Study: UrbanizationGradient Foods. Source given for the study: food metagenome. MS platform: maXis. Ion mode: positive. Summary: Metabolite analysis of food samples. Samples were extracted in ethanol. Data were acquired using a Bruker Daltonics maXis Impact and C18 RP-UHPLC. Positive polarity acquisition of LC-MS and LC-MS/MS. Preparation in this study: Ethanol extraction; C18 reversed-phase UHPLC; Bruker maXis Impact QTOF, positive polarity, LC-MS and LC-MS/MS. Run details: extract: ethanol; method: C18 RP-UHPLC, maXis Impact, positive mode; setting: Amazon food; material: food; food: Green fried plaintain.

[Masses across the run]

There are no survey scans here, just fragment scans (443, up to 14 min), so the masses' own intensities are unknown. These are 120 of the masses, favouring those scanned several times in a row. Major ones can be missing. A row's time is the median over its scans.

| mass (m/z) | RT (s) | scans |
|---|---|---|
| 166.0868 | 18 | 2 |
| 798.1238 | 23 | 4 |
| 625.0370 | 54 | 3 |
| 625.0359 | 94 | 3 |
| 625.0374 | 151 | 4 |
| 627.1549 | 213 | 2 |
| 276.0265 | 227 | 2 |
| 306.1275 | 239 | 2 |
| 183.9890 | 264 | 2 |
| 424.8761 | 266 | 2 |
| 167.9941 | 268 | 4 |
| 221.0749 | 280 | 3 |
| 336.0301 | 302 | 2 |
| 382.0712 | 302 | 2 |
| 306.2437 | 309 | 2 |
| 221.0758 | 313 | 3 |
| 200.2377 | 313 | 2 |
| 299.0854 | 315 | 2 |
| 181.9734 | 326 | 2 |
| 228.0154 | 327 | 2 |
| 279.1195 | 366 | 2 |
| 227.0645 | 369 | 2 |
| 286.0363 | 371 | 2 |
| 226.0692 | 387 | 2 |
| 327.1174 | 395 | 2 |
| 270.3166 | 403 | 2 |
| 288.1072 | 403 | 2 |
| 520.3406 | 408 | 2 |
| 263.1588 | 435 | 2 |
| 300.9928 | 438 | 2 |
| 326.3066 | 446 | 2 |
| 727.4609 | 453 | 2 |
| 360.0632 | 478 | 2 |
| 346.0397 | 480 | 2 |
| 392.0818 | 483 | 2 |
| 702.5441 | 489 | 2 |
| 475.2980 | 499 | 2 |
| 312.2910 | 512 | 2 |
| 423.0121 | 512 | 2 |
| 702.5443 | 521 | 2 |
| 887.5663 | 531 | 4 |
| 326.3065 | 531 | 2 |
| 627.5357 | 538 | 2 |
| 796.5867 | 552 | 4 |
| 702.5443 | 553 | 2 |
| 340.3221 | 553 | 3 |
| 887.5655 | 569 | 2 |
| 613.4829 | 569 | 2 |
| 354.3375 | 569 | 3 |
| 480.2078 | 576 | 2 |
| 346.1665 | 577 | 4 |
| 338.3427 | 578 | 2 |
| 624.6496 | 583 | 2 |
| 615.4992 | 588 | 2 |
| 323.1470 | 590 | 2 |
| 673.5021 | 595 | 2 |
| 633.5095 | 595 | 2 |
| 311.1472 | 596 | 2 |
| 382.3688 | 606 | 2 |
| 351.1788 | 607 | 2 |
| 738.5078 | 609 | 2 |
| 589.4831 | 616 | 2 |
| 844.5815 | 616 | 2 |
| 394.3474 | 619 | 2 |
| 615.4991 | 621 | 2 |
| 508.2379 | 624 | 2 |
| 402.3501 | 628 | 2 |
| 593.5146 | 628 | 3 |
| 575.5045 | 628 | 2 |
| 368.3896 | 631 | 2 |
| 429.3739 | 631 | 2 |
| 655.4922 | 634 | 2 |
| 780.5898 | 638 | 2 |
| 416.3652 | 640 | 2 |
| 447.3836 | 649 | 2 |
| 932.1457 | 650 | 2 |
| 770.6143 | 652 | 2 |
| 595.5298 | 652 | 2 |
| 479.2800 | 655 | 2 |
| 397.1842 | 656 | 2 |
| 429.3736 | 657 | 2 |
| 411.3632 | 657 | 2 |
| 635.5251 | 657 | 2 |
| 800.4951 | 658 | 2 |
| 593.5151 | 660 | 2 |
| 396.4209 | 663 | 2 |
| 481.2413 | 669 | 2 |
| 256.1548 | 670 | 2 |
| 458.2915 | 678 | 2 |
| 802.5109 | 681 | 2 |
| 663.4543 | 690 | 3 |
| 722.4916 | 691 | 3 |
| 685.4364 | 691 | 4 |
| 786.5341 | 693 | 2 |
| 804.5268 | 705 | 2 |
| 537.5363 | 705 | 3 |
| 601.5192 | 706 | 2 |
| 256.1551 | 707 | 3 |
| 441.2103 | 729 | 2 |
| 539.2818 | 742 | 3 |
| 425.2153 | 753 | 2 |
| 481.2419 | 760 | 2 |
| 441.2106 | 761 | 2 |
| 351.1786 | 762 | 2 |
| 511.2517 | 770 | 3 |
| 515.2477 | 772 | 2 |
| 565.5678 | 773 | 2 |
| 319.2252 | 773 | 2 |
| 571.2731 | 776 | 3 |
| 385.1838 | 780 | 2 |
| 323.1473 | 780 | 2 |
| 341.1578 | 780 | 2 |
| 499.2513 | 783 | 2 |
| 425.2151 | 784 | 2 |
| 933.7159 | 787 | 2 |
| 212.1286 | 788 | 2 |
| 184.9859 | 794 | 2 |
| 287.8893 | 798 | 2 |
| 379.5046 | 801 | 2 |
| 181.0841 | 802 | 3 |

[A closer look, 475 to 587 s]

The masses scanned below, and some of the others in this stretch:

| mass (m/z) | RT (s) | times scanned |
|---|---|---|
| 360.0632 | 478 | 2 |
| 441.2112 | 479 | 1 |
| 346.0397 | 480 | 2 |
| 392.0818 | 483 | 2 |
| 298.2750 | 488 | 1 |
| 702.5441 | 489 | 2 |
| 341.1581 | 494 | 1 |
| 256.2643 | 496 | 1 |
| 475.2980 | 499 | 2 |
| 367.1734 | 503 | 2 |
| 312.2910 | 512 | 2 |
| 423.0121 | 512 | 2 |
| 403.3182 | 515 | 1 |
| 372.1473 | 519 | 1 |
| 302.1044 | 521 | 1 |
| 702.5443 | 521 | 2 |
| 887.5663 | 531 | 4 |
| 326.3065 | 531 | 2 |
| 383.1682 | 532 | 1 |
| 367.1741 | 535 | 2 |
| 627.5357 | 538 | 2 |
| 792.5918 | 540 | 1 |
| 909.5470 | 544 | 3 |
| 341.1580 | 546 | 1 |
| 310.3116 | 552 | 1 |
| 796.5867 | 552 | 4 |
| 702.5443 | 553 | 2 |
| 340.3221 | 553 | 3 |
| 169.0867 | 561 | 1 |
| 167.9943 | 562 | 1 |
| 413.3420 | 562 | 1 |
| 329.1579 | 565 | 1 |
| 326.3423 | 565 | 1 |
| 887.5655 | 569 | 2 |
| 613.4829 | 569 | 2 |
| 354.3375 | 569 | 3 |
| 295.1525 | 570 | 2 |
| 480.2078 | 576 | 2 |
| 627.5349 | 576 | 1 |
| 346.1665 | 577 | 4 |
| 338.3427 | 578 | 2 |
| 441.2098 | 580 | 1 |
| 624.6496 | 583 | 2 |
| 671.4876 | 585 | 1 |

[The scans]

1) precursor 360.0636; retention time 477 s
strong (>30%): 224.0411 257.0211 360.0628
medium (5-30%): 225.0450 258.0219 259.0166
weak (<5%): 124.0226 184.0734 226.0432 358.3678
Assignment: Ion formula probably C20H14N3S2+. Confidence 0.58.
Annotated peaks: m/z 224.0411 C13H8N2S+•; m/z 257.0211 C13H9N2S2+ (C7H5N lost); m/z 360.0628 C20H14N3S2+ precursor

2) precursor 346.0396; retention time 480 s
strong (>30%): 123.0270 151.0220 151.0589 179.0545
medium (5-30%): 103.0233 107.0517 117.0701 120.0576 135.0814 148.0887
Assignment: Small ions: 117.0701 C9H9+.

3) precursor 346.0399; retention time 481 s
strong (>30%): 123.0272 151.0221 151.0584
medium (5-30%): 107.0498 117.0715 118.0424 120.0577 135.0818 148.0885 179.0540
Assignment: Small ions: 135.0818 C9H11O+, 117.0715 C9H9+.

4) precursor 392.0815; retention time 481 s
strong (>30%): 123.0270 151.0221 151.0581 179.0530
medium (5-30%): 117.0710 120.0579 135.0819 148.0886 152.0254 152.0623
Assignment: Small ions: 135.0819 C9H11O+, 117.0710 C9H9+.

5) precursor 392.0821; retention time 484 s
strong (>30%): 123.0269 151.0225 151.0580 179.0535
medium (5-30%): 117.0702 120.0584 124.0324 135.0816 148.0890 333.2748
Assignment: Small ions: 117.0702 C9H9+.

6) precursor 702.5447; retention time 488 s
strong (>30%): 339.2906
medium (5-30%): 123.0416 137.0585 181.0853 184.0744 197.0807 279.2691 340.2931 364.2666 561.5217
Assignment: Ion formula C39H77NO7P+; adduct and structure open. Confidence 0.98. Class: Glycerophospholipids.
Annotated peaks: m/z 184.0744 C5H15NO4P+; m/z 279.2691 C19H35O+; m/z 339.2906 C21H39O3+; m/z 364.2666 C25H34NO+

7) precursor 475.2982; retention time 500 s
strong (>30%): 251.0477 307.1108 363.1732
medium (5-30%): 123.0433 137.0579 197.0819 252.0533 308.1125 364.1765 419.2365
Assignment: Ion C28H44O4P+, likely [M+H]+ of C28H43O4P; structure open. Confidence 0.88. Class: Organic phosphoric acids and derivatives.
Annotated peaks: m/z 251.0477 C12H12O4P+; m/z 307.1108 C16H20O4P+ (C12H24 lost); m/z 363.1732 C20H28O4P+ (C8H16 lost); m/z 419.2365 C24H36O4P+ (C4H8 lost)

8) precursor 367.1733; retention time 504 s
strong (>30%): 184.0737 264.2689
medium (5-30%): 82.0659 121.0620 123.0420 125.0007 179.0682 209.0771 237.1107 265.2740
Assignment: Small ions: 82.0659 C5H8N+.

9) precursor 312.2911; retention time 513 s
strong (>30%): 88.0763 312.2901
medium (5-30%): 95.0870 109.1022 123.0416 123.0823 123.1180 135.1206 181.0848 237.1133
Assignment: Ion formula C19H38NO2+; adduct and structure open. A better scan would help confirm this. Confidence 0.98.
Annotated peaks: m/z 88.0763 C4H10NO+; m/z 95.0870 C7H11+; m/z 109.1022 C8H13+; m/z 123.1180 C9H15+ (C10H23NO2 lost); m/z 312.2901 C19H38NO2+ precursor

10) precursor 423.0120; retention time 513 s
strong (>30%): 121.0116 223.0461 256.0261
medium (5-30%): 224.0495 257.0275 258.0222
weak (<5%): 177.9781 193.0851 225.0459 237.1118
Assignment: Tentative formulas, best first: C11H13N4O10P2+ 0.10.

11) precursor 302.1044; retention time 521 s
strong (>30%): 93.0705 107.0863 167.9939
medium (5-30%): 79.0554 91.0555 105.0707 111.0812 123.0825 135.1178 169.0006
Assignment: Ion formula probably C17H20NS2+. Confidence 0.58.
Annotated peaks: m/z 79.0554 C6H7+; m/z 91.0555 C7H7+; m/z 93.0705 C7H9+; m/z 105.0707 C8H9+ (C9H11NS2 lost); m/z 107.0863 C8H11+ (C9H9NS2 lost); m/z 135.1178 C10H15+ (C7H5NS2 lost); m/z 167.9939 C7H6NS2+ (C10H14 lost)

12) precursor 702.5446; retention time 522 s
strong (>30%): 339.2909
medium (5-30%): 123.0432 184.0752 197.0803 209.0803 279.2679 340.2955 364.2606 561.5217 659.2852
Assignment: Ion formula C39H77NO7P+; adduct and structure open. Confidence 1.00. Class: Glycerophospholipids.
Annotated peaks: m/z 184.0752 C5H15NO4P+; m/z 339.2909 C21H39O3+

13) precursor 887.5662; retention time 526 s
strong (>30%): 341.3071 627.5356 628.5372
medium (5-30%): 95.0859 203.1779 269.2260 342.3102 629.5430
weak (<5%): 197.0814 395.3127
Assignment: Ion C47H84O13P+, likely [M+H]+ of C47H83O13P; structure open. Confidence 0.97. Class: Glycerophospholipids.
Annotated peaks: m/z 95.0859 C7H11+; m/z 341.3071 C21H41O3+; m/z 627.5356 C41H71O4+

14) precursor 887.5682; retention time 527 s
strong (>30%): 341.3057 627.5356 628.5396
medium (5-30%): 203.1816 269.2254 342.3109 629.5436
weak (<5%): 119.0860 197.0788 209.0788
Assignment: Ion C47H84O13P+, likely [M+H]+ of C47H83O13P; structure open. Confidence 0.96. Class: Glycerophospholipids.
Annotated peaks: m/z 119.0860 C9H11+; m/z 203.1816 C15H23+; m/z 341.3057 C21H41O3+; m/z 627.5356 C41H71O4+

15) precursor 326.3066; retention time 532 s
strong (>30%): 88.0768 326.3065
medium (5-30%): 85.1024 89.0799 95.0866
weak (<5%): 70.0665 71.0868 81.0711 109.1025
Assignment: Ion formula C20H40NO2+; adduct and structure open. Confidence 1.00.
Annotated peaks: m/z 70.0665 C4H8N+; m/z 85.1024 C6H13+; m/z 88.0768 C4H10NO+; m/z 95.0866 C7H11+; m/z 109.1025 C8H13+; m/z 326.3065 C20H40NO2+ precursor

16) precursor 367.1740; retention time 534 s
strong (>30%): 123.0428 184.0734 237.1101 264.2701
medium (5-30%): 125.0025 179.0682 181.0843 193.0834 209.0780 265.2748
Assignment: Not annotated.

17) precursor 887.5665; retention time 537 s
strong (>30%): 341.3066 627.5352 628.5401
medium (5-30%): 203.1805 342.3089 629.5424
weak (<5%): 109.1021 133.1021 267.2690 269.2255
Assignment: Ion C47H84O13P+, likely [M+H]+ of C47H83O13P; structure open. Confidence 0.98. Class: Glycerophospholipids.
Annotated peaks: m/z 203.1805 C15H23+; m/z 341.3066 C21H41O3+; m/z 627.5352 C41H71O4+

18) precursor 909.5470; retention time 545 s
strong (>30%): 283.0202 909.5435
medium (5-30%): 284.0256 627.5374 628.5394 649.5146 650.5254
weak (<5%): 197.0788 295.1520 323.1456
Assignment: Ion C47H83NaO13P+, likely [M+Na]+ of C47H83O13P; structure open. Confidence 0.81.
Annotated peaks: m/z 283.0202 C6H13NaO9P+; m/z 909.5435 C47H83NaO13P+ precursor

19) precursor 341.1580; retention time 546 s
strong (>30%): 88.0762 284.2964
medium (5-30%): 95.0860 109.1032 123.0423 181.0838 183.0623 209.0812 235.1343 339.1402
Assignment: Ion formula probably C15H26NaO7+. This spectrum alone may not be enough to confirm it.

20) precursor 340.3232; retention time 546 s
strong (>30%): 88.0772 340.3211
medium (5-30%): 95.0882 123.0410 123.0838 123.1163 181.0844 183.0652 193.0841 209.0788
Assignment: Ion formula probably C21H42NO2+. A better scan would help confirm this. Confidence 0.86.
Annotated peaks: m/z 88.0772 C4H10NO+; m/z 340.3211 C21H42NO2+ precursor

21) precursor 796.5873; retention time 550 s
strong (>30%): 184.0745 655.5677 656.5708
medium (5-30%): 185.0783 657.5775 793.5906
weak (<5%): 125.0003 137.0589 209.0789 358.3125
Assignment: Ion formula C45H83NO8P+; adduct and structure open. Confidence 0.95. Class: Glycerophospholipids. A better scan would help confirm this.
Annotated peaks: m/z 184.0745 C5H15NO4P+; m/z 655.5677 C43H75O4+ (C2H8NO4P lost)

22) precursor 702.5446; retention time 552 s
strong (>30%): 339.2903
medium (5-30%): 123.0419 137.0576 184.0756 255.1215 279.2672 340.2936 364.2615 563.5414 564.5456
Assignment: Ion formula C39H77NO7P+; adduct and structure open. Confidence 0.96. Class: Glycerophospholipids.
Annotated peaks: m/z 339.2903 C21H39O3+; m/z 364.2615 C18H39NO4P+; m/z 563.5414 C37H71O3+ (C2H6NO4P lost)

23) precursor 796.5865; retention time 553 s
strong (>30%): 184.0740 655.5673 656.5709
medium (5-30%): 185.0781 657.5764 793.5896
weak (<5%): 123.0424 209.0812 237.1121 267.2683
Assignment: Ion formula C45H83NO8P+; adduct and structure open. Confidence 0.95. Class: Glycerophospholipids. A better scan would help confirm this.
Annotated peaks: m/z 184.0740 C5H15NO4P+; m/z 655.5673 C43H75O4+ (C2H8NO4P lost)

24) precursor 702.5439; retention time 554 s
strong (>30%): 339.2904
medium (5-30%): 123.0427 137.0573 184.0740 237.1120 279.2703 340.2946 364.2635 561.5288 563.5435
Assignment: Ion formula C39H77NO7P+; adduct and structure open. Confidence 0.98. Class: Glycerophospholipids.
Annotated peaks: m/z 184.0740 C5H15NO4P+; m/z 279.2703 C19H35O+; m/z 339.2904 C21H39O3+; m/z 561.5288 C37H69O3+ (C2H8NO4P lost); m/z 563.5435 C37H71O3+ (C2H6NO4P lost)

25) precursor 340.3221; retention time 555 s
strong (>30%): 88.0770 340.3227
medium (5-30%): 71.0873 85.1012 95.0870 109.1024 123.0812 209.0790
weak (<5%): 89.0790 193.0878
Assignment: Ion C21H42NO2+, likely [M+H]+ of C21H41NO2; structure open. Confidence 0.77.
Annotated peaks: m/z 85.1012 C6H13+; m/z 88.0770 C4H10NO+; m/z 95.0870 C7H11+; m/z 109.1024 C8H13+; m/z 340.3227 C21H42NO2+ precursor
Structure candidates for C21H41NO2 [M+H]+, most likely first: 1-morpholin-4-ylheptadecan-1-one, CCCCCCCCCCCCCCCCC(=O)N1CCOCC1, p=0.28; something else, p=0.72

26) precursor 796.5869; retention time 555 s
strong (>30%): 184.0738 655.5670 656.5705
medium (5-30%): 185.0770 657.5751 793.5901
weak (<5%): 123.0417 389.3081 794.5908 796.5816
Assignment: Ion formula C45H83NO8P+; adduct and structure open. A better scan would help confirm this. Confidence 0.96.
Annotated peaks: m/z 184.0738 C5H15NO4P+; m/z 655.5670 C43H75O4+ (C2H8NO4P lost); m/z 796.5816 C45H83NO8P+ precursor

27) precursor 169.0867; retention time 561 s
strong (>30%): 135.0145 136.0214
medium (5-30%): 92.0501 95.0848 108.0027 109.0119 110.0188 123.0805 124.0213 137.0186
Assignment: Ion formula C9H13O3+; adduct and structure open. Much of the strong signal is not assigned to this ion.

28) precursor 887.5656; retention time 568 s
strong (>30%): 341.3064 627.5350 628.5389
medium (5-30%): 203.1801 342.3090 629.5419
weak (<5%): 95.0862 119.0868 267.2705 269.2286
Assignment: Ion C47H84O13P+, likely [M+H]+ of C47H83O13P; structure open. Confidence 0.98. Class: Glycerophospholipids.
Annotated peaks: m/z 203.1801 C15H23+; m/z 269.2286 C20H29+; m/z 341.3064 C21H41O3+; m/z 627.5350 C41H71O4+

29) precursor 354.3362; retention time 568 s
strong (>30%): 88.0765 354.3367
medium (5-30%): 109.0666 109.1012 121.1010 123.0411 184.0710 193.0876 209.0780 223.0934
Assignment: Ion C22H44NO2+, likely [M+H]+ of C22H43NO2; structure open. Confidence 0.77.
Annotated peaks: m/z 88.0765 C4H10NO+; m/z 109.1012 C8H13+; m/z 121.1010 C9H13+; m/z 354.3367 C22H44NO2+ precursor

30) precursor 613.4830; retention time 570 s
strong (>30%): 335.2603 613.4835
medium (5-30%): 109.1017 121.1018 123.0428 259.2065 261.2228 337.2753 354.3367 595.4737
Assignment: Ion formula probably C39H65O5+.

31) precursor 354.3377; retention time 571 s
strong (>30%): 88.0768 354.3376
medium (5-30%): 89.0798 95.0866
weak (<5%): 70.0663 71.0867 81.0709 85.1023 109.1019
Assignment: Ion formula C22H44NO2+; adduct and structure open. Confidence 1.00.
Annotated peaks: m/z 70.0663 C4H8N+; m/z 85.1023 C6H13+; m/z 88.0768 C4H10NO+; m/z 95.0866 C7H11+; m/z 354.3376 C22H44NO2+ precursor

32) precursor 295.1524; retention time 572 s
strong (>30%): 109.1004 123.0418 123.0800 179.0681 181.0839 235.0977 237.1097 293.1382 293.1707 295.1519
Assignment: Ion formula probably C14H24NaO5+. This spectrum alone may not be enough to confirm it. Confidence 0.68.
Annotated peaks: m/z 179.0681 C8H12NaO3+ (C6H12O2 lost); m/z 181.0839 C8H14NaO3+ (C6H10O2 lost); m/z 295.1519 C14H24NaO5+ precursor
Structure candidates for C14H24O5 [M+Na]+, most likely first: CC(=O)OC1CC(C(C)(C)O)C(OC(C)=O)CC1C, p=0.20; CC(=O)OCC(C)C1OCC(OC(C)=O)C(C)C1C, p=0.03; CCC1(C(C)C)OC(OC(C)=O)C(OC(C)=O)C1C, p=0.03; something else, p=0.74

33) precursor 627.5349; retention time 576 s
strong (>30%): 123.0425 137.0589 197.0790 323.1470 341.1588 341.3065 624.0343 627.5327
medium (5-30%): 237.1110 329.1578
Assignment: Not annotated.

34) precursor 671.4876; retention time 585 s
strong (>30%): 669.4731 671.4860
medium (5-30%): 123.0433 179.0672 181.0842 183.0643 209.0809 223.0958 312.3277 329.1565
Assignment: Unknown.

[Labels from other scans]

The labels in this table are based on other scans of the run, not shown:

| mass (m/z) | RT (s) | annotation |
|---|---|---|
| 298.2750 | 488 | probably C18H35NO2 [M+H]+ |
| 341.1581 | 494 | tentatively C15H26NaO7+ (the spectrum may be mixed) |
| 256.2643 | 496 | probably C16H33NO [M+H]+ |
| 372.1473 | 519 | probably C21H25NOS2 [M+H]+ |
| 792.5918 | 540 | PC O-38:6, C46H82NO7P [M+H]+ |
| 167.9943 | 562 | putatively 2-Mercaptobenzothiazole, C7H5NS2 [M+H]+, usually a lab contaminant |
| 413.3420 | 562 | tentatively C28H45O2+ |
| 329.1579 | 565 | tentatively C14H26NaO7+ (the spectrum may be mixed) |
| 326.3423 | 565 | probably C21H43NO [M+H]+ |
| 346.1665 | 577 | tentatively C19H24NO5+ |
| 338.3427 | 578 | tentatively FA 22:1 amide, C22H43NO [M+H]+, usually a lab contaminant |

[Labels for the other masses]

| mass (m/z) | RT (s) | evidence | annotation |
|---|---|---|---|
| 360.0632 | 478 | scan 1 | tentatively C20H14N3S2+ |
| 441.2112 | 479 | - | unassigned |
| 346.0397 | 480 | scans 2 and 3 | unassigned |
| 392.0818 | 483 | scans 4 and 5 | unassigned |
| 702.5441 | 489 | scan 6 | C39H77NO7P+ |
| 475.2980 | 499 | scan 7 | probably C28H43O4P [M+H]+ |
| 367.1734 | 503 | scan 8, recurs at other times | unassigned (perhaps background, or a peak's tail) |
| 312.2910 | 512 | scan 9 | probably C19H38NO2+ |
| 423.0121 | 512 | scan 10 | unassigned |
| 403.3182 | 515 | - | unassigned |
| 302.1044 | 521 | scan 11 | tentatively C17H20NS2+ |
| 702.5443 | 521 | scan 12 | C39H77NO7P+ |
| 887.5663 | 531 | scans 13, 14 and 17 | probably C47H83O13P [M+H]+ |
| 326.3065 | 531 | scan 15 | C20H40NO2+ |
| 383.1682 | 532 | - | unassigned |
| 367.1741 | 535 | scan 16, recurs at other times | unassigned (perhaps background, or a peak's tail) |
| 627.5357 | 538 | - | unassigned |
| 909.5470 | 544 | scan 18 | probably C47H83O13P [M+Na]+ |
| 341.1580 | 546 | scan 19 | tentatively C15H26NaO7+ |
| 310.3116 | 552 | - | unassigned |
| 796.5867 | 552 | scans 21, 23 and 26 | probably C45H83NO8P+ |
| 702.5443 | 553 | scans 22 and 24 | C39H77NO7P+ |
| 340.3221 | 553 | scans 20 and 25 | probably C21H41NO2 [M+H]+ |
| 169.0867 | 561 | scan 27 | probably C9H13O3+ (the spectrum may be mixed) |
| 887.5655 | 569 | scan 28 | probably C47H83O13P [M+H]+ |
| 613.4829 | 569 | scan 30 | tentatively C39H65O5+ |
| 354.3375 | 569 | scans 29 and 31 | probably C22H43NO2 [M+H]+ |
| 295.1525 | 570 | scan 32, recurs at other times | tentatively C14H24NaO5+ (perhaps background, or a peak's tail) |
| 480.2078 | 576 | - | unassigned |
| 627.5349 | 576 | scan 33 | unassigned |
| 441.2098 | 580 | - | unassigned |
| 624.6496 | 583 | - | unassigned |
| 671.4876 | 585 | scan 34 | unassigned |